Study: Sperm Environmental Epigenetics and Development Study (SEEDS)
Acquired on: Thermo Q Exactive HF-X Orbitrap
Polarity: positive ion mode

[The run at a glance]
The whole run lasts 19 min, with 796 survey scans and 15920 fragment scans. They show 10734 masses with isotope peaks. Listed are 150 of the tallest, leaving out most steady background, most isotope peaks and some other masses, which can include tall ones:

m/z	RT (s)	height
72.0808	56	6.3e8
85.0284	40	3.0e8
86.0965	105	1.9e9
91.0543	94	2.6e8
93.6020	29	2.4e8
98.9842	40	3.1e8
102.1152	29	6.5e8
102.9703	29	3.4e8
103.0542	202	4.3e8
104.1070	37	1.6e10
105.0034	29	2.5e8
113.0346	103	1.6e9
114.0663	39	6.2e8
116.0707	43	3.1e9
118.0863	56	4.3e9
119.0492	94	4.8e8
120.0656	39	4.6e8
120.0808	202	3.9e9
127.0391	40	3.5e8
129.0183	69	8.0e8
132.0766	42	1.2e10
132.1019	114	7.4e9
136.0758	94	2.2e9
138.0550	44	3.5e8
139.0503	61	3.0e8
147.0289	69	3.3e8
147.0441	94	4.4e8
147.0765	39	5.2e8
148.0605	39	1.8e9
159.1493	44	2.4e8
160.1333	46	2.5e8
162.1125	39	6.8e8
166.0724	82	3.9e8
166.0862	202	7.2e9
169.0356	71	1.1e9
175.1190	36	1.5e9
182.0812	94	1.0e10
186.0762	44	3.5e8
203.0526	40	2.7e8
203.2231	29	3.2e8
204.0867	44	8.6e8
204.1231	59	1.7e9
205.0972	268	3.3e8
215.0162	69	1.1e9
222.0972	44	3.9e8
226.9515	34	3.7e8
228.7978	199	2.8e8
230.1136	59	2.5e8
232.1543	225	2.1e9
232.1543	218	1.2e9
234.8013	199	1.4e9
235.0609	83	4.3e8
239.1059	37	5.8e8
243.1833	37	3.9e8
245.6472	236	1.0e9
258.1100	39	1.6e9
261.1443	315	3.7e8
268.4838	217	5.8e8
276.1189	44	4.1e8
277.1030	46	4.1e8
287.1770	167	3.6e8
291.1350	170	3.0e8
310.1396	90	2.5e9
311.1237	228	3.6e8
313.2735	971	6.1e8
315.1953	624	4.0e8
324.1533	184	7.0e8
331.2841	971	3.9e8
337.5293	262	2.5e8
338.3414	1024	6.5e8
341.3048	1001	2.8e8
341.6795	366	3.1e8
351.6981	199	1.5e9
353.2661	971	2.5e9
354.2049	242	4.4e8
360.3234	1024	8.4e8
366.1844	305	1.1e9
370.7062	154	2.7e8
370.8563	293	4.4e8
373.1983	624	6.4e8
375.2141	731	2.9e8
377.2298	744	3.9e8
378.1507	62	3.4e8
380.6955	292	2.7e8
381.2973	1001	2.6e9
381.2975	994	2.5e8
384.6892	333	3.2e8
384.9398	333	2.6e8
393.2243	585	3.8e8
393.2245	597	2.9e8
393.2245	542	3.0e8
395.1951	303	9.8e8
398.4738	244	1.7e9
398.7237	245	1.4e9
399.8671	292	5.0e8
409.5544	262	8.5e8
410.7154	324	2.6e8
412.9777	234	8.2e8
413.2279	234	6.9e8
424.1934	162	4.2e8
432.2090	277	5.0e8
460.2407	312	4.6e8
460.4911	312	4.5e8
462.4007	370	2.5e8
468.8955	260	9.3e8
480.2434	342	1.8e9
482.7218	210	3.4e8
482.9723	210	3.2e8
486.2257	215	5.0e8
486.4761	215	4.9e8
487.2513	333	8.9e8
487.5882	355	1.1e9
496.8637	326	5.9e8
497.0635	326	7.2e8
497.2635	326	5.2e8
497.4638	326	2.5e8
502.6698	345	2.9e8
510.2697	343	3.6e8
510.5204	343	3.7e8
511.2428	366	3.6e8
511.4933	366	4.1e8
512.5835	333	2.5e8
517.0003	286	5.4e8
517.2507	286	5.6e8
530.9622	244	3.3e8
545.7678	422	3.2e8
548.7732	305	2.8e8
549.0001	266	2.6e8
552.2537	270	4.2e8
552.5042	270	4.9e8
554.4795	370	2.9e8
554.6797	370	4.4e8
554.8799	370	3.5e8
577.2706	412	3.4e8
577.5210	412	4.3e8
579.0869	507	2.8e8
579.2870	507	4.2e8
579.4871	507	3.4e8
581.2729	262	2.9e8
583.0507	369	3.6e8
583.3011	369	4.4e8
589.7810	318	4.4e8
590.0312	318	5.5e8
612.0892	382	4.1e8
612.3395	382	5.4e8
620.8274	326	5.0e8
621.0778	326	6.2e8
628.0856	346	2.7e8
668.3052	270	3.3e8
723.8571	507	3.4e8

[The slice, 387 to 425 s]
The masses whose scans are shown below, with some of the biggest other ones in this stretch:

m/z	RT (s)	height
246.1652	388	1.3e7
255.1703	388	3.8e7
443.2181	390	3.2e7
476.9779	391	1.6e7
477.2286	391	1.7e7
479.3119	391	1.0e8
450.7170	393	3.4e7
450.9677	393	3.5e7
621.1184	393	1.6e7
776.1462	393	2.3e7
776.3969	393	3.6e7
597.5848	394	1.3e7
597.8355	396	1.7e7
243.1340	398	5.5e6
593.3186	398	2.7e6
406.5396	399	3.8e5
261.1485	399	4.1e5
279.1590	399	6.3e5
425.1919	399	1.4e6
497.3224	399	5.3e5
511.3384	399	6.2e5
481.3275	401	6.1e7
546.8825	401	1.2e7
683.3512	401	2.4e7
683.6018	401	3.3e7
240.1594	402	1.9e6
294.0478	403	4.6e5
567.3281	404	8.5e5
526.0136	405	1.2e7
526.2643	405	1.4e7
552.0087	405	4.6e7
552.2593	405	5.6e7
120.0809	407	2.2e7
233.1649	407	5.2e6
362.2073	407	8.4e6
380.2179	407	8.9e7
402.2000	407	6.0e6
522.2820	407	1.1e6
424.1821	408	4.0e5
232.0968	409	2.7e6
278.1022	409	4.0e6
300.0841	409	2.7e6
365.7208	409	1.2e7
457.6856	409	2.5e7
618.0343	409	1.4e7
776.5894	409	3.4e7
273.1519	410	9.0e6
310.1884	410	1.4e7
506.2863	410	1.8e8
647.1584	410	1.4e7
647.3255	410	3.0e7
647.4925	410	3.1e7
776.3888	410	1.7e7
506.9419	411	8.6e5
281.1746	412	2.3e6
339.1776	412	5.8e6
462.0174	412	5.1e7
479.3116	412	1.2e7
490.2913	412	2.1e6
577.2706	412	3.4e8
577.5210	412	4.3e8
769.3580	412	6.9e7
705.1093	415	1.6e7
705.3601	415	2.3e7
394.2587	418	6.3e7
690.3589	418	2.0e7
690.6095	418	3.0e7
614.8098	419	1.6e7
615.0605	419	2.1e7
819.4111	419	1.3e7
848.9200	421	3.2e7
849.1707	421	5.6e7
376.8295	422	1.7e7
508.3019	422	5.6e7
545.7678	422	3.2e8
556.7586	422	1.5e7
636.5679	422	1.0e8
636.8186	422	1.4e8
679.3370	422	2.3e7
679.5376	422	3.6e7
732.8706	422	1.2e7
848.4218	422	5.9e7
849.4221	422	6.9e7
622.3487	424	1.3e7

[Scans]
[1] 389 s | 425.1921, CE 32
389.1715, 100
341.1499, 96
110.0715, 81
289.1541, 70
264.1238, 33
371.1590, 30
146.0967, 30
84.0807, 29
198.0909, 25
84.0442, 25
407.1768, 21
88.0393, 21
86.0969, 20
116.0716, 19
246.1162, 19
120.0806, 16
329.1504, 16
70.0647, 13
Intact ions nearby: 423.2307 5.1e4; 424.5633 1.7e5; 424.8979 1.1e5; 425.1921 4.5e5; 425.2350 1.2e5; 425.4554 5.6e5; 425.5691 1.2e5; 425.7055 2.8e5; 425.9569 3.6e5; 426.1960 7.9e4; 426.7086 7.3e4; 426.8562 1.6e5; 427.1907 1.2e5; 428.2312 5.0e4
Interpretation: Ion formula probably C20H29N2O8+. Confidence 0.68. The spectrum may be mixed.
Peak formulas, by exact mass: 389.1715 C20H25N2O6+; 371.1590 C17H25NO8+•; 341.1499 C19H21N2O4+; 329.1504 C18H21N2O4+; 289.1541 C16H21N2O3+; 264.1238 C14H18NO4+; 246.1162 C17H14N2+•; 198.0909 C13H12NO+; 146.0967 C10H12N+; 120.0806 C8H10N+; 116.0716 C5H10NO2+; 88.0393 C3H6NO2+; 86.0969 C5H12N+; 84.0807 C5H10N+; 84.0442 C4H6NO+; 70.0647 C4H8N+

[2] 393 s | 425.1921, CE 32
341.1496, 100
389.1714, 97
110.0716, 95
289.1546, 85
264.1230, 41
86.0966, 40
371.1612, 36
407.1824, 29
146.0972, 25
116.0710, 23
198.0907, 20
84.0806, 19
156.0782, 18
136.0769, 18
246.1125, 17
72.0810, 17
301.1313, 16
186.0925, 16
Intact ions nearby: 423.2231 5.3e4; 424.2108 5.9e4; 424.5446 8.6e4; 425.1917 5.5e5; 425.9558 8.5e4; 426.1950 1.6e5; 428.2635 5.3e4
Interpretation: Ion formula probably C20H29N2O8+. Confidence 0.68.
Peak formulas, by exact mass: 407.1824 C20H27N2O7+; 389.1714 C20H25N2O6+; 371.1612 C20H23N2O5+; 341.1496 C19H21N2O4+; 301.1313 C17H19NO4+•; 289.1546 C16H21N2O3+; 264.1230 C14H18NO4+; 246.1125 C14H16NO3+; 198.0907 C13H12NO+; 146.0972 C10H12N+; 116.0710 C5H10NO2+; 86.0966 C5H12N+; 84.0806 C5H10N+; 72.0810 C4H10N+

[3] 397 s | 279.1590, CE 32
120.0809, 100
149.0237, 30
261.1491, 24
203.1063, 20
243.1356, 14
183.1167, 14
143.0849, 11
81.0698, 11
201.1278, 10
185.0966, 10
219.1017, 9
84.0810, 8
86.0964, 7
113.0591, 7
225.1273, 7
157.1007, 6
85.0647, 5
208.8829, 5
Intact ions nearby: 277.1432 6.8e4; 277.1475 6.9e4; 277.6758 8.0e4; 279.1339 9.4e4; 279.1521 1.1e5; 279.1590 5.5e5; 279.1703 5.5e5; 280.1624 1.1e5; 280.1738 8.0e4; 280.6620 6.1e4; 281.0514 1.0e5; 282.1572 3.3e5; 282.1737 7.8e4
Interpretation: Fragments with one fitting formula: 157.1007 C12H13+, 120.0809 C8H10N+, 86.0964 C5H12N+, 85.0647 C5H9O+, 84.0810 C5H10N+, 81.0698 C6H9+. The spectrum may be mixed.

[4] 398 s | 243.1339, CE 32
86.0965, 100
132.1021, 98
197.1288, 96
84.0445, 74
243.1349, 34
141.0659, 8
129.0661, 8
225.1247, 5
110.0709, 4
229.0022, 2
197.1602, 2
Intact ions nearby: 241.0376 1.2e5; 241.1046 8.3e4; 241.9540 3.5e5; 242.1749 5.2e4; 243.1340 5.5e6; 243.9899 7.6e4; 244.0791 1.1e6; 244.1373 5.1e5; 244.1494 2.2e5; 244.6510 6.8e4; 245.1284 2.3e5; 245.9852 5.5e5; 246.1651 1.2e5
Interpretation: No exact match. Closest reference: Pyroglutamylvaline, CC(C)C(NC(=O)C1CCC(=O)N1)C(=O)O ([M+H]+ 229.1183), shifted by +14.0157 (+CH2). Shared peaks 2, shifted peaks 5. Ion C11H19N2O4+, neutral C11H18N2O4. Probably one more CH2 (methylated form or homolog); the site is not known. The scaffold is a hypothesis.
Peak formulas, by exact mass: 243.1349 C11H19N2O4+ (precursor); 197.1288 C10H17N2O2+; 132.1021 C6H14NO2+; 129.0661 C5H9N2O2+; 86.0965 C5H12N+; 84.0445 C4H6NO+

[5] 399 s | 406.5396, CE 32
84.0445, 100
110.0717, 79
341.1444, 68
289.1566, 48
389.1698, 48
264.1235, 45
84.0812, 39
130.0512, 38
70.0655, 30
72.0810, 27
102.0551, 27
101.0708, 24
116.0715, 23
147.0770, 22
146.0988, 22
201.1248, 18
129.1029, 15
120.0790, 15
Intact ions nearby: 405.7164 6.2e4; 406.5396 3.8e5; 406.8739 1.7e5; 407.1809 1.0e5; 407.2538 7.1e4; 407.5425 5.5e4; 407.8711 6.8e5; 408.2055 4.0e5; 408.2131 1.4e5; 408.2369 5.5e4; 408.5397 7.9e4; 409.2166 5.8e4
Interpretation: Fragments with one fitting formula: 147.0770 C5H11N2O3+, 129.1029 C6H13N2O+, 110.0717 C5H8N3+, 102.0551 C4H8NO2+, 101.0708 C4H9N2O+, 84.0812 C5H10N+, 84.0445 C4H6NO+, 72.0810 C4H10N+, 70.0655 C4H8N+. The spectrum may be mixed.

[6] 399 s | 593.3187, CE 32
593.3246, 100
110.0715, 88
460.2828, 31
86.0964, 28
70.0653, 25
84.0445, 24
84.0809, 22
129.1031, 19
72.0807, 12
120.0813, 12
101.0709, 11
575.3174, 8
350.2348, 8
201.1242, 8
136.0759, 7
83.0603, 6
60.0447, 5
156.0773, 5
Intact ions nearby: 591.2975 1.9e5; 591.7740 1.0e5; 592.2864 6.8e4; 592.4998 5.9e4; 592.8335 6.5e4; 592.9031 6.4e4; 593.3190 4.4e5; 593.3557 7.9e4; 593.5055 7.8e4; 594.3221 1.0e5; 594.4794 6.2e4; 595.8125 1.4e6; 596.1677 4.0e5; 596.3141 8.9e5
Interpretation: Ranked ion formulas (unconfirmed): C29H45N4O9+, score 0.14. Fragments with one fitting formula: 156.0773 C6H10N3O2+, 136.0759 C8H10NO+, 120.0813 C8H10N+, 110.0715 C5H8N3+, 101.0709 C4H9N2O+, 86.0964 C5H12N+, 84.0809 C5H10N+, 84.0445 C4H6NO+, 83.0603 C4H7N2+, 72.0807 C4H10N+, 70.0653 C4H8N+, 60.0447 C2H6NO+.

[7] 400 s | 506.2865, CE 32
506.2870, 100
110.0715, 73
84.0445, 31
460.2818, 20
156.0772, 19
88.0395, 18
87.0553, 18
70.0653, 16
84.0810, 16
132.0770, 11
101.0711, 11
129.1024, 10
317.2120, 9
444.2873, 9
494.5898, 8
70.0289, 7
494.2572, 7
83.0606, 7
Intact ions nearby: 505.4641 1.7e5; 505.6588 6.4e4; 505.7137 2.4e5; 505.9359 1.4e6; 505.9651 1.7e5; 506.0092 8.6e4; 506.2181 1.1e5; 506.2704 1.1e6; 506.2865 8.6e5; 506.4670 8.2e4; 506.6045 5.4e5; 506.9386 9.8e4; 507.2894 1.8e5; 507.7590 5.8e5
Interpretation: Ion formula probably C26H40N3O7+. Confidence 0.58. The spectrum may be mixed.
Peak formulas, by exact mass: 506.2870 C26H40N3O7+ (precursor); 460.2818 C25H38N3O5+; 444.2873 C25H38N3O4+; 317.2120 C20H29O3+; 156.0772 C6H10N3O2+; 132.0770 C4H10N3O2+; 129.1024 C6H13N2O+; 110.0715 C5H8N3+; 101.0711 C4H9N2O+; 88.0395 C3H6NO2+; 87.0553 C3H7N2O+; 84.0810 C5H10N+; 84.0445 C4H6NO+; 83.0606 C4H7N2+; 70.0653 C4H8N+; 70.0289 C3H4NO+

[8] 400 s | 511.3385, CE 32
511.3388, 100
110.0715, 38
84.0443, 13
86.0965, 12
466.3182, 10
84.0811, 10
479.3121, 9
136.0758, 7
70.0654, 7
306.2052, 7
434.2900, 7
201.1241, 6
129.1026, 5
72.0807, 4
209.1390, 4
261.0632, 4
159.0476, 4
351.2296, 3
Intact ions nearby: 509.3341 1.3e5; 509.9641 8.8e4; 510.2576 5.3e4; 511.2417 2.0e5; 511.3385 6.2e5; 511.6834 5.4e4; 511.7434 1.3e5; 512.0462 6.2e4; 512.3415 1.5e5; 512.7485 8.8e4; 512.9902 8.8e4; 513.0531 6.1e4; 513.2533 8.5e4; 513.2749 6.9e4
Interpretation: Neutral losses: CH4O to 479.3121, CH3NO to 466.3182. Fragments with one fitting formula: 136.0758 C8H10NO+, 129.1026 C6H13N2O+, 110.0715 C5H8N3+, 86.0965 C5H12N+, 84.0811 C5H10N+, 84.0443 C4H6NO+, 72.0807 C4H10N+, 70.0654 C4H8N+.

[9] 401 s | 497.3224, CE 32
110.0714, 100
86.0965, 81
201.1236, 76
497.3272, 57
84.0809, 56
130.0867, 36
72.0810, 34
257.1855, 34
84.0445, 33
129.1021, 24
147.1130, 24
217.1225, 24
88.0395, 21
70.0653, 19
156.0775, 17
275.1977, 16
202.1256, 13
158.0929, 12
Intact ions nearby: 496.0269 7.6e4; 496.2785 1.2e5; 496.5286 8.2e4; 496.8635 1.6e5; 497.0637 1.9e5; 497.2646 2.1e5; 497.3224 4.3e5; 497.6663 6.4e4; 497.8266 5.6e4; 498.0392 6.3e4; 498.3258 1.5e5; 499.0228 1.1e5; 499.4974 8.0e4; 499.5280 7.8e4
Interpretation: Fragments with one fitting formula: 158.0929 C6H12N3O2+, 147.1130 C6H15N2O2+, 130.0867 C6H12NO2+, 129.1021 C6H13N2O+, 110.0714 C5H8N3+, 88.0395 C3H6NO2+, 86.0965 C5H12N+, 84.0809 C5H10N+, 84.0445 C4H6NO+, 72.0810 C4H10N+, 70.0653 C4H8N+. The spectrum may be mixed.

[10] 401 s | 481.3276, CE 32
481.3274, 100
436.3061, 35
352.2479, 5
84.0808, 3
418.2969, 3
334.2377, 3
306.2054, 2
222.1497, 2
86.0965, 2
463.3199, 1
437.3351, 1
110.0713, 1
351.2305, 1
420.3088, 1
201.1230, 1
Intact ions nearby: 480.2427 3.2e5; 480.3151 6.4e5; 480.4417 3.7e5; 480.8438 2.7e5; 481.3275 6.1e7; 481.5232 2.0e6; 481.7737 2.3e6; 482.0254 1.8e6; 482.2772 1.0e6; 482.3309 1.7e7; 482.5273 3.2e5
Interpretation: Ion formula probably C26H45N2O6+. Confidence 0.83.
Peak formulas, by exact mass: 481.3274 C26H45N2O6+ (precursor); 436.3061 C25H42NO5+; 418.2969 C25H40NO4+; 352.2479 C20H34NO4+; 334.2377 C20H32NO3+; 222.1497 C13H20NO2+; 86.0965 C5H12N+; 84.0808 C5H10N+

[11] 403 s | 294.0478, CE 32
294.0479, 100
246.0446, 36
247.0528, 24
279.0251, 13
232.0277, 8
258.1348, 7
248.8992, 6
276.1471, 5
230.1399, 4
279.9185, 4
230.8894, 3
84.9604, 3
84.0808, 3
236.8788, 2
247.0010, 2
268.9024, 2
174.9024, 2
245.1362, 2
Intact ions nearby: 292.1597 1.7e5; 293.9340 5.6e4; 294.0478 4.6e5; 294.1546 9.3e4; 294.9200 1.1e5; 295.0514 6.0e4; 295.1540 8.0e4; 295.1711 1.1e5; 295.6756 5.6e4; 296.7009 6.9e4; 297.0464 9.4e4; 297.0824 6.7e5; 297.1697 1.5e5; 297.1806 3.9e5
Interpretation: Neutral losses: CH4S to 246.0446. Fragments with one fitting formula: 84.0808 C5H10N+.

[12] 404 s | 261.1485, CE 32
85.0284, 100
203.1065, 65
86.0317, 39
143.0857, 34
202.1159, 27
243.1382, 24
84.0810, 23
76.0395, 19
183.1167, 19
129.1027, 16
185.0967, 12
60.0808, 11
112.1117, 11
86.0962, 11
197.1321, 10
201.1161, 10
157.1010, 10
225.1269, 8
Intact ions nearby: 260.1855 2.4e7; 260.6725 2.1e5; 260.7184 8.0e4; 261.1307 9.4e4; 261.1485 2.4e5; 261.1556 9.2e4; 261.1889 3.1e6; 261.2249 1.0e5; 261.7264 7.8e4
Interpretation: Fragments with one fitting formula: 157.1010 C12H13+, 143.0857 C11H11+, 129.1027 C6H13N2O+, 112.1117 C7H14N+, 86.0962 C5H12N+, 85.0284 C4H5O2+, 84.0810 C5H10N+, 60.0808 C3H10N+. The spectrum may be mixed.

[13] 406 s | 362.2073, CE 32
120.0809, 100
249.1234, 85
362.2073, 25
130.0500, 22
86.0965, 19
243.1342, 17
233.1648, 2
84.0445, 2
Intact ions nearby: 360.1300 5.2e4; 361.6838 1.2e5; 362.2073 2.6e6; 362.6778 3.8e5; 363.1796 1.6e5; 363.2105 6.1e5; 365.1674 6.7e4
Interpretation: Ion formula probably C19H28N3O4+. Confidence 0.66.
Peak formulas, by exact mass: 362.2073 C19H28N3O4+ (precursor); 249.1234 C13H17N2O3+; 243.1342 C11H19N2O4+; 130.0500 C5H8NO3+; 120.0809 C8H10N+; 86.0965 C5H12N+

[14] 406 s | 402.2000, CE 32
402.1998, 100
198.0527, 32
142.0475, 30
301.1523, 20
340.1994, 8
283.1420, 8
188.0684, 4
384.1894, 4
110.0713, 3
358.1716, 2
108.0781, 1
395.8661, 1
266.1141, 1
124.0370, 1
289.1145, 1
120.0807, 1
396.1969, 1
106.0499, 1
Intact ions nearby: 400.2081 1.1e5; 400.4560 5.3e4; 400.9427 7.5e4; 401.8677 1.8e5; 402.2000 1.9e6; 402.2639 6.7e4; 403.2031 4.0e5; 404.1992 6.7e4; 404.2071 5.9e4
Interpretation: C19H29N3NaO5+; most likely C19H29N3O5 as [M+Na]+. No structure assigned. Confidence 0.99. Likely class: Polypeptides.
Candidates for C19H29N3O5 [M+Na]+, with the chance of each: Leu-Phe-Thr, CC(C)CC(N)C(=O)NC(Cc1ccccc1)C(=O)NC(C(=O)O)C(C)O, p=7%; Ile-Phe-Thr, CCC(C)C(N)C(=O)NC(Cc1ccccc1)C(=O)NC(C(=O)O)C(C)O, p=4%; not listed, p=89%
Peak formulas, by exact mass: 402.1998 C19H29N3NaO5+ (precursor); 384.1894 C19H27N3NaO4+; 340.1994 C18H27N3NaO2+; 301.1523 C15H22N2NaO3+; 283.1420 C15H20N2NaO2+; 198.0527 C10H9NNaO2+; 188.0684 C9H11NNaO2+; 142.0475 C4H9NNaO3+; 110.0713 C5H8N3+

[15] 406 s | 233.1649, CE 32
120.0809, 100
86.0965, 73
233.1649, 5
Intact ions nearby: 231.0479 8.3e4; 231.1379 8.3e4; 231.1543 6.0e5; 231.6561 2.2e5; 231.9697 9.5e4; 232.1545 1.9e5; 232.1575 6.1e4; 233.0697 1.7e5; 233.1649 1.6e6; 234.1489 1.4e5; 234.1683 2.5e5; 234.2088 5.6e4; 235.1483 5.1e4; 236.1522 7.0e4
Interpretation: Composition C14H21N2O+; not identified further. Possibly formed in the source. Confidence 0.99.
Peak formulas, by exact mass: 233.1649 C14H21N2O+ (precursor); 120.0809 C8H10N+; 86.0965 C5H12N+

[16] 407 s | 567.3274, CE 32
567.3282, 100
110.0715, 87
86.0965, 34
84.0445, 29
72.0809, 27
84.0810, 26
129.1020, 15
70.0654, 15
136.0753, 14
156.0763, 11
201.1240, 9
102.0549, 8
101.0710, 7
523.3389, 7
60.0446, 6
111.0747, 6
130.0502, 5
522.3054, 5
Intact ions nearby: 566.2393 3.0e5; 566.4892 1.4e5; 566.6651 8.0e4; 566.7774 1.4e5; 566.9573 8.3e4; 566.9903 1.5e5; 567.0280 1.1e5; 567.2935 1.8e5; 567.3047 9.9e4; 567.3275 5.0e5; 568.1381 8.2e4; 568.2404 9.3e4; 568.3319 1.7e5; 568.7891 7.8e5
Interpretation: Fragments with one fitting formula: 156.0763 C6H10N3O2+, 130.0502 C5H8NO3+, 129.1020 C6H13N2O+, 110.0715 C5H8N3+, 102.0549 C4H8NO2+, 101.0710 C4H9N2O+, 86.0965 C5H12N+, 84.0810 C5H10N+, 84.0445 C4H6NO+, 72.0809 C4H10N+, 70.0654 C4H8N+, 60.0446 C2H6NO+. The spectrum may be mixed.

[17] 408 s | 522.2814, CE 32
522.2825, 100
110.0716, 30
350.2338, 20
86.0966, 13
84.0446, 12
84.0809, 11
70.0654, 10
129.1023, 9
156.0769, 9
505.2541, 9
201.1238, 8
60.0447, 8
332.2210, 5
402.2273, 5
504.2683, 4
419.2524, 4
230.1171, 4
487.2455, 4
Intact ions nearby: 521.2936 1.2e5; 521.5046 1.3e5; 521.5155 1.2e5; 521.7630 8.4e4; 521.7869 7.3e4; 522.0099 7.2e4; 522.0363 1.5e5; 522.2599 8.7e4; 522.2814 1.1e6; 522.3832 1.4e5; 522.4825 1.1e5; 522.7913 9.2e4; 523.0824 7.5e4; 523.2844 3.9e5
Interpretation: Level 4: C26H39N3O8 | [M+H]+.
Peak formulas, by exact mass: 522.2825 C26H40N3O8+ (precursor); 505.2541 C26H37N2O8+; 487.2455 C26H35N2O7+; 402.2273 C23H32NO5+; 350.2338 C20H32NO4+; 230.1171 C14H16NO2+; 201.1238 C9H17N2O3+; 156.0769 C6H10N3O2+; 129.1023 C6H13N2O+; 110.0716 C5H8N3+; 86.0966 C5H12N+; 84.0809 C5H10N+; 84.0446 C4H6NO+; 70.0654 C4H8N+; 60.0447 C2H6NO+

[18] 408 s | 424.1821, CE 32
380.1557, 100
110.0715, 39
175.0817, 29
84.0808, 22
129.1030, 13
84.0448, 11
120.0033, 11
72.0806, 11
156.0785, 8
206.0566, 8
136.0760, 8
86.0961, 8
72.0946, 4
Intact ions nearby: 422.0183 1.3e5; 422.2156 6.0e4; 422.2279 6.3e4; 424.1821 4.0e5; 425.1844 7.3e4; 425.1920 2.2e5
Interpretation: Fragments with one fitting formula: 136.0760 C8H10NO+, 110.0715 C5H8N3+, 86.0961 C5H12N+, 84.0808 C5H10N+, 84.0448 C4H6NO+, 72.0806 C4H10N+.

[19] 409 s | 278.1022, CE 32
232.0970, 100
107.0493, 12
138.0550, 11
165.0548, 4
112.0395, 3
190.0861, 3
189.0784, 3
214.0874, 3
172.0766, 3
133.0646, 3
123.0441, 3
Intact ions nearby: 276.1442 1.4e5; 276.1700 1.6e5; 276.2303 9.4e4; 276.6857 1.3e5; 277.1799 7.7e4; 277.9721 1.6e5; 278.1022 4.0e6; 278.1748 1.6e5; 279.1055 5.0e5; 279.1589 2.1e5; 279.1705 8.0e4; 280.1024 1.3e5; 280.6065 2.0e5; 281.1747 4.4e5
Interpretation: C14H16NO5+; most likely C14H15NO5 as [M+H]+. No structure assigned. Confidence 0.72.
Peak formulas, by exact mass: 232.0970 C13H14NO3+; 138.0550 C7H8NO2+; 107.0493 C7H7O+

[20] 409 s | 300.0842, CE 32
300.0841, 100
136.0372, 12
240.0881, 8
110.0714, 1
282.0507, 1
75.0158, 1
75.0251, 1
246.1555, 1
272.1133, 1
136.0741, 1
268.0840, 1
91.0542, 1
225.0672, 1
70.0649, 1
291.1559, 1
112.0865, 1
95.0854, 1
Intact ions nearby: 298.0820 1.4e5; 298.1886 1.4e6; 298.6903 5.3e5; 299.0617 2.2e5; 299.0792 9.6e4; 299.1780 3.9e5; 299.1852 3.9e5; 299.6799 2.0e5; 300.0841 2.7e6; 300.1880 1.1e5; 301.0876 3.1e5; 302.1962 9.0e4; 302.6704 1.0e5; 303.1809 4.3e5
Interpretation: Appears at about the same time as scan 19, and together they fit one molecule, C14H15NO5, as [M+H]+ there and [M+Na]+ here. The ion is then C14H15NNaO5+.
Peak formulas, by exact mass: 300.0841 C14H15NNaO5+ (precursor); 136.0741 C6H11NNaO+; 136.0372 C5H7NNaO2+; 95.0854 C7H11+; 91.0542 C7H7+; 70.0649 C4H8N+

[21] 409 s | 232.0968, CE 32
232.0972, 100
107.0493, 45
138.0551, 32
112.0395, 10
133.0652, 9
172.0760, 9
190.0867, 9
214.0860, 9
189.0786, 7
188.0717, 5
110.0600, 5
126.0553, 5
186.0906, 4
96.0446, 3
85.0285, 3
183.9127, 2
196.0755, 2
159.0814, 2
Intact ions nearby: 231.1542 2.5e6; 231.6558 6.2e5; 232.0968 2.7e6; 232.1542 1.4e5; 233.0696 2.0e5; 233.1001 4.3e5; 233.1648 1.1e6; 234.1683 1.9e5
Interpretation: Elutes with scan 19, which has this ion among its fragments, so it may be a piece broken off in the ion source. Going by this scan only: Ion formula probably C13H14NO3+. Confidence 0.59.
Peak formulas, by exact mass: 232.0972 C13H14NO3+ (precursor); 214.0860 C13H12NO2+; 196.0755 C13H10NO+; 190.0867 C11H12NO2+; 189.0786 C11H11NO2+•; 188.0717 C11H10NO2+; 186.0906 C12H12NO+; 172.0760 C11H10NO+; 159.0814 C11H11O+; 138.0551 C7H8NO2+; 133.0652 C9H9O+; 126.0553 C6H8NO2+; 112.0395 C5H6NO2+; 110.0600 C6H8NO+; 107.0493 C7H7O+; 96.0446 C5H6NO+; 85.0285 C4H5O2+

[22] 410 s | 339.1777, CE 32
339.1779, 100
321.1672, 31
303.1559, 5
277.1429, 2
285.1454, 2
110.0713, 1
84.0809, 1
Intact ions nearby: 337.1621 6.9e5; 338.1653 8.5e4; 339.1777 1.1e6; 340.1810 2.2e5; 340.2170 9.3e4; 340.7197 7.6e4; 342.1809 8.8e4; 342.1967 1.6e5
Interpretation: Composition C16H28NaO6+; not identified further. Confidence 0.95.
Candidates for C16H28O6 [M+Na]+, with the chance of each: CC(O)CCCC(O)C=CC1C(O)CC(O)C1CCC(=O)O, p=20%; 2,3,4,5-tetranor-thromboxane B1, CCCCCC(O)C=CC1OC(O)CC(O)C1CCC(=O)O, p=9%; not listed, p=71%
Peak formulas, by exact mass: 339.1779 C16H28NaO6+ (precursor); 321.1672 C16H26NaO5+

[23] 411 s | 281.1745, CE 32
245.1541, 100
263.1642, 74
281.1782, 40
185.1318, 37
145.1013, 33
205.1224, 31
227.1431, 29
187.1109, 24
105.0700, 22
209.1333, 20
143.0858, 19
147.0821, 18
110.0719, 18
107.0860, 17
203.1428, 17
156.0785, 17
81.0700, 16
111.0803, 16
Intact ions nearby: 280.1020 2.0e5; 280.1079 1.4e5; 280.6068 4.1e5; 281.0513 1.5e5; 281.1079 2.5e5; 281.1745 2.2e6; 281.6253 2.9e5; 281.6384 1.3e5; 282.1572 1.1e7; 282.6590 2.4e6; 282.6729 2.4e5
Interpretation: C16H25O4+; most likely C16H24O4 as [M+H]+. No structure assigned. Confidence 0.75.
Candidates for C16H24O4 [M+H]+, with the chance of each: CC1CCCC=CC2CC(O)CC2C(O)C=CC(=O)O1, p=14%; CC(=O)C=CC1CCC(=O)C1CCCCCCC(=O)O, p=5%; not listed, p=81%
Peak formulas, by exact mass: 281.1782 C16H25O4+ (precursor); 263.1642 C16H23O3+; 245.1541 C16H21O2+; 227.1431 C16H19O+; 209.1333 C16H17+; 205.1224 C13H17O2+; 203.1428 C14H19O+; 185.1318 C14H17+; 145.1013 C11H13+; 143.0858 C11H11+; 111.0803 C7H11O+; 107.0860 C8H11+; 105.0700 C8H9+; 81.0700 C6H9+

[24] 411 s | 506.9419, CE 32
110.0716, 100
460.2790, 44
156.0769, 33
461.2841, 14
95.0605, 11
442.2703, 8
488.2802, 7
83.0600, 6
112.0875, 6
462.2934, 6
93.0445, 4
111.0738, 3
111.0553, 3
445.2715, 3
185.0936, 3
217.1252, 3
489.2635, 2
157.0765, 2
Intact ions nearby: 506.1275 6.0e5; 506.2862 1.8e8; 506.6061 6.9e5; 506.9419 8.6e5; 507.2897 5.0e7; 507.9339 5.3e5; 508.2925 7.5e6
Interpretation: Fragments with one fitting formula: 156.0769 C6H10N3O2+, 110.0716 C5H8N3+, 95.0605 C5H7N2+, 83.0600 C4H7N2+. The spectrum may be mixed.

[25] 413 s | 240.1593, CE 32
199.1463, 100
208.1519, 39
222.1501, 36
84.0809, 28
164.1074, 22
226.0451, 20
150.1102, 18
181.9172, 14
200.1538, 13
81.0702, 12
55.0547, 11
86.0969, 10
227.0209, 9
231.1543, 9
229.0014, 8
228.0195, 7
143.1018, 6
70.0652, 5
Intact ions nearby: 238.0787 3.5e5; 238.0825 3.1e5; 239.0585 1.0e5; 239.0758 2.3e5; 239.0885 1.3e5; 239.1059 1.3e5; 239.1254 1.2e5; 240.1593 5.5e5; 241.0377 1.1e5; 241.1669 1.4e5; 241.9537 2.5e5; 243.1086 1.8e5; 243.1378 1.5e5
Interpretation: Ion formula probably C13H22NO3+. Much of the strong signal is not assigned to this ion.

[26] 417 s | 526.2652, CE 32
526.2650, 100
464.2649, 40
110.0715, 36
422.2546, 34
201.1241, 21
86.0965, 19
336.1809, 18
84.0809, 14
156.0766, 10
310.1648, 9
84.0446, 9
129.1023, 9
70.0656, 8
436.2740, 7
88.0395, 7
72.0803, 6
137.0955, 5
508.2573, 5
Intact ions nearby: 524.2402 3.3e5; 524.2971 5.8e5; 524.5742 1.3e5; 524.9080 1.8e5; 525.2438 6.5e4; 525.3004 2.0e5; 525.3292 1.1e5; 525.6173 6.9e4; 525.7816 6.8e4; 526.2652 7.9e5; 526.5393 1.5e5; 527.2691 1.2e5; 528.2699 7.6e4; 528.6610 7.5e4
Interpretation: Ranked ion formulas (unconfirmed): C27H36N5O6+, score 0.13. Fragments with one fitting formula: 156.0766 C6H10N3O2+, 129.1023 C6H13N2O+, 110.0715 C5H8N3+, 88.0395 C3H6NO2+, 86.0965 C5H12N+, 84.0809 C5H10N+, 84.0446 C4H6NO+, 72.0803 C4H10N+, 70.0656 C4H8N+.

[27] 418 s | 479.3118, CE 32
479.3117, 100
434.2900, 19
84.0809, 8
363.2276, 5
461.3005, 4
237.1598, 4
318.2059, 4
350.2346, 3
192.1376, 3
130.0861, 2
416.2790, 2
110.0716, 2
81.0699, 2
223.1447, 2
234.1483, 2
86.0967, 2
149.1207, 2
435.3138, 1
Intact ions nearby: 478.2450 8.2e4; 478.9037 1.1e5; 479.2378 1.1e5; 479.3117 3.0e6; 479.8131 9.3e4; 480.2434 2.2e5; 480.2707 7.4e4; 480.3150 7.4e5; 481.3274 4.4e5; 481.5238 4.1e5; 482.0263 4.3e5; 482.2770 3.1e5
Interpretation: Composition C26H43N2O6+; not identified further. Confidence 0.97. Likely class: Carboxylic acids and derivatives.
Peak formulas, by exact mass: 479.3117 C26H43N2O6+ (precursor); 461.3005 C26H41N2O5+; 434.2900 C25H40NO5+; 416.2790 C25H38NO4+; 363.2276 C20H31N2O4+; 350.2346 C23H30N2O+•; 318.2059 C19H28NO3+; 237.1598 C13H21N2O2+; 234.1483 C14H20NO2+; 223.1447 C12H19N2O2+; 192.1376 C12H18NO+; 130.0861 C6H12NO2+; 86.0967 C5H12N+; 84.0809 C5H10N+; 81.0699 C6H9+

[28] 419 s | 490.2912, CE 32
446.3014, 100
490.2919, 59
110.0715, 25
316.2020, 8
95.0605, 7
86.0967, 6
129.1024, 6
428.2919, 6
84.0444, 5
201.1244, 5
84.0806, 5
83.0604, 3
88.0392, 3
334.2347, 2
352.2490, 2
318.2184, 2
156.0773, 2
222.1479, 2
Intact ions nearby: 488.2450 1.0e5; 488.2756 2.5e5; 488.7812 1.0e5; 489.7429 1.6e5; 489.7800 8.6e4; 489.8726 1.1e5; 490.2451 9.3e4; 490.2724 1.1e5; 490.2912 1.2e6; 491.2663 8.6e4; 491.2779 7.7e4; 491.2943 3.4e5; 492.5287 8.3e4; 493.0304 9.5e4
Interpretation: Composition C26H40N3O6+; not identified further. Possibly formed in the source. Confidence 0.94.
Peak formulas, by exact mass: 490.2919 C26H40N3O6+ (precursor); 446.3014 C25H40N3O4+; 428.2919 C25H38N3O3+; 316.2020 C18H26N3O2+; 201.1244 C9H17N2O3+; 129.1024 C6H13N2O+; 110.0715 C5H8N3+; 95.0605 C5H7N2+; 86.0967 C5H12N+; 84.0806 C5H10N+; 84.0444 C4H6NO+

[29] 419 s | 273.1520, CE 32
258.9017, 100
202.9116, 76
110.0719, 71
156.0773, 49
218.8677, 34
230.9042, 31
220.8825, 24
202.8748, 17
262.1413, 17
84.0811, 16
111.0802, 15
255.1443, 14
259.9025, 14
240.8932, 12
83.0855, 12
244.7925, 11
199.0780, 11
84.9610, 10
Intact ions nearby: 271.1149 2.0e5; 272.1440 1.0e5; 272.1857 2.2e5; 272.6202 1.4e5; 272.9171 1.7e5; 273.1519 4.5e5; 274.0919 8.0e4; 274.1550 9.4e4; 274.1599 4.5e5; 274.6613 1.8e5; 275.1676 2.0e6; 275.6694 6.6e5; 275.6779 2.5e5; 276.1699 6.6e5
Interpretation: Fragments with one fitting formula: 111.0802 C7H11O+, 84.0811 C5H10N+, 83.0855 C6H11+.

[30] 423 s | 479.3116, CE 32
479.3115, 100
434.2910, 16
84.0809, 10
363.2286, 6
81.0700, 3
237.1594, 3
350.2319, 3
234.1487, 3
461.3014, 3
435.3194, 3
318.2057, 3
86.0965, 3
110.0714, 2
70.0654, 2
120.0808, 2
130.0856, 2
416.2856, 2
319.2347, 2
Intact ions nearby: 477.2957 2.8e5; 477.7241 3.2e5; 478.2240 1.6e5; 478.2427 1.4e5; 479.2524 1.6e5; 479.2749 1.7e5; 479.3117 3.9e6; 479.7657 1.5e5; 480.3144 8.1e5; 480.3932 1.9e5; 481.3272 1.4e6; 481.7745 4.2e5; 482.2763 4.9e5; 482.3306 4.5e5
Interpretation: Composition C26H43N2O6+; not identified further. Confidence 0.97. Likely class: Carboxylic acids and derivatives.
Peak formulas, by exact mass: 479.3115 C26H43N2O6+ (precursor); 461.3014 C26H41N2O5+; 434.2910 C25H40NO5+; 363.2286 C20H31N2O4+; 350.2319 C20H32NO4+; 318.2057 C19H28NO3+; 237.1594 C13H21N2O2+; 234.1487 C14H20NO2+; 130.0856 C6H12NO2+; 120.0808 C8H10N+; 86.0965 C5H12N+; 84.0809 C5H10N+; 81.0700 C6H9+; 70.0654 C4H8N+

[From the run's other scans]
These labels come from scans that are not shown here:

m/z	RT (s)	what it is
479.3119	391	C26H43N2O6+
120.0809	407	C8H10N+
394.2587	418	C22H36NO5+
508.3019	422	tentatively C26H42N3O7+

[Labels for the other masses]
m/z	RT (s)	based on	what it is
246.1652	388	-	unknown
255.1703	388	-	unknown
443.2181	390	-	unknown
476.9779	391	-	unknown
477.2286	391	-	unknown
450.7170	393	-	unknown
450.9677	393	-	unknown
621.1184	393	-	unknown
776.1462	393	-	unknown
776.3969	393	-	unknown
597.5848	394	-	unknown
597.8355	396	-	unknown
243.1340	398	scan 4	probably C11H18N2O4 [M+H]+
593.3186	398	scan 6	unknown
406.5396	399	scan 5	unknown
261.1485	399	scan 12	unknown
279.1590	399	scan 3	unknown
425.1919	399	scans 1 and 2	tentatively C20H29N2O8+ (the spectrum may be mixed)
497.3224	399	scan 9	unknown
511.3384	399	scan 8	unknown
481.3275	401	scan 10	tentatively C26H45N2O6+
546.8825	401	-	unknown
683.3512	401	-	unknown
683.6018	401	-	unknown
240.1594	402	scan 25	tentatively C13H22NO3+ (the spectrum may be mixed)
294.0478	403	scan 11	unknown
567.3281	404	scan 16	unknown
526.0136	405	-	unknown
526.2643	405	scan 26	unknown
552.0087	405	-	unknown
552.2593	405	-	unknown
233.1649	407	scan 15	C14H21N2O+
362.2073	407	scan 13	tentatively C19H28N3O4+
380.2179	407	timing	probably [M+H]+ of the molecule that gives 402.2000 (C19H29N3O5)
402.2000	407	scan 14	probably C19H29N3O5 [M+Na]+
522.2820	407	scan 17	probably C26H39N3O8 [M+H]+
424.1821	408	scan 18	unknown
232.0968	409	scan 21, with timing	C13H14NO3+, probably an in-source fragment of the molecule that gives 278.1022 (C14H15NO5)
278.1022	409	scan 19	probably C14H15NO5 [M+H]+
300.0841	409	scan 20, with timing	probably [M+Na]+ of the molecule that gives 278.1022 (C14H15NO5)
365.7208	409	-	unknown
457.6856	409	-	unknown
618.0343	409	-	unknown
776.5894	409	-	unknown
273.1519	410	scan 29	unknown
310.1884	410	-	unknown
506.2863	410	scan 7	tentatively C26H40N3O7+ (the spectrum may be mixed)
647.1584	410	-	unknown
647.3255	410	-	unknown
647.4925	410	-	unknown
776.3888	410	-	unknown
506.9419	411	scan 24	unknown
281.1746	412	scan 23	probably C16H24O4 [M+H]+
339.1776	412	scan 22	C16H28NaO6+
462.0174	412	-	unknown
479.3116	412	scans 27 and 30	C26H43N2O6+
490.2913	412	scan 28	probably C26H40N3O6+
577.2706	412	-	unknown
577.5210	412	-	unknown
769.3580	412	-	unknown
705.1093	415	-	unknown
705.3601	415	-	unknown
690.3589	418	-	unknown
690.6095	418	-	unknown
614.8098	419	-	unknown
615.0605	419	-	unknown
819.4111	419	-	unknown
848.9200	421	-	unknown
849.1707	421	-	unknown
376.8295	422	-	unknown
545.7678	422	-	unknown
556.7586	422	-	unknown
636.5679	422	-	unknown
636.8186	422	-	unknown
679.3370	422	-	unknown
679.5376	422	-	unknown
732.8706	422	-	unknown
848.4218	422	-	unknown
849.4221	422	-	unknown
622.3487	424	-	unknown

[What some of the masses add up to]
- At 407 s, 2 masses probably come from one molecule, C19H29N3O5: 402.2000 [M+Na]+ and 380.2179 [M+H]+.
- At 409 s, 3 masses probably come from one molecule, C14H15NO5: 278.1022 [M+H]+, 300.0841 [M+Na]+ and 232.0968 fragment.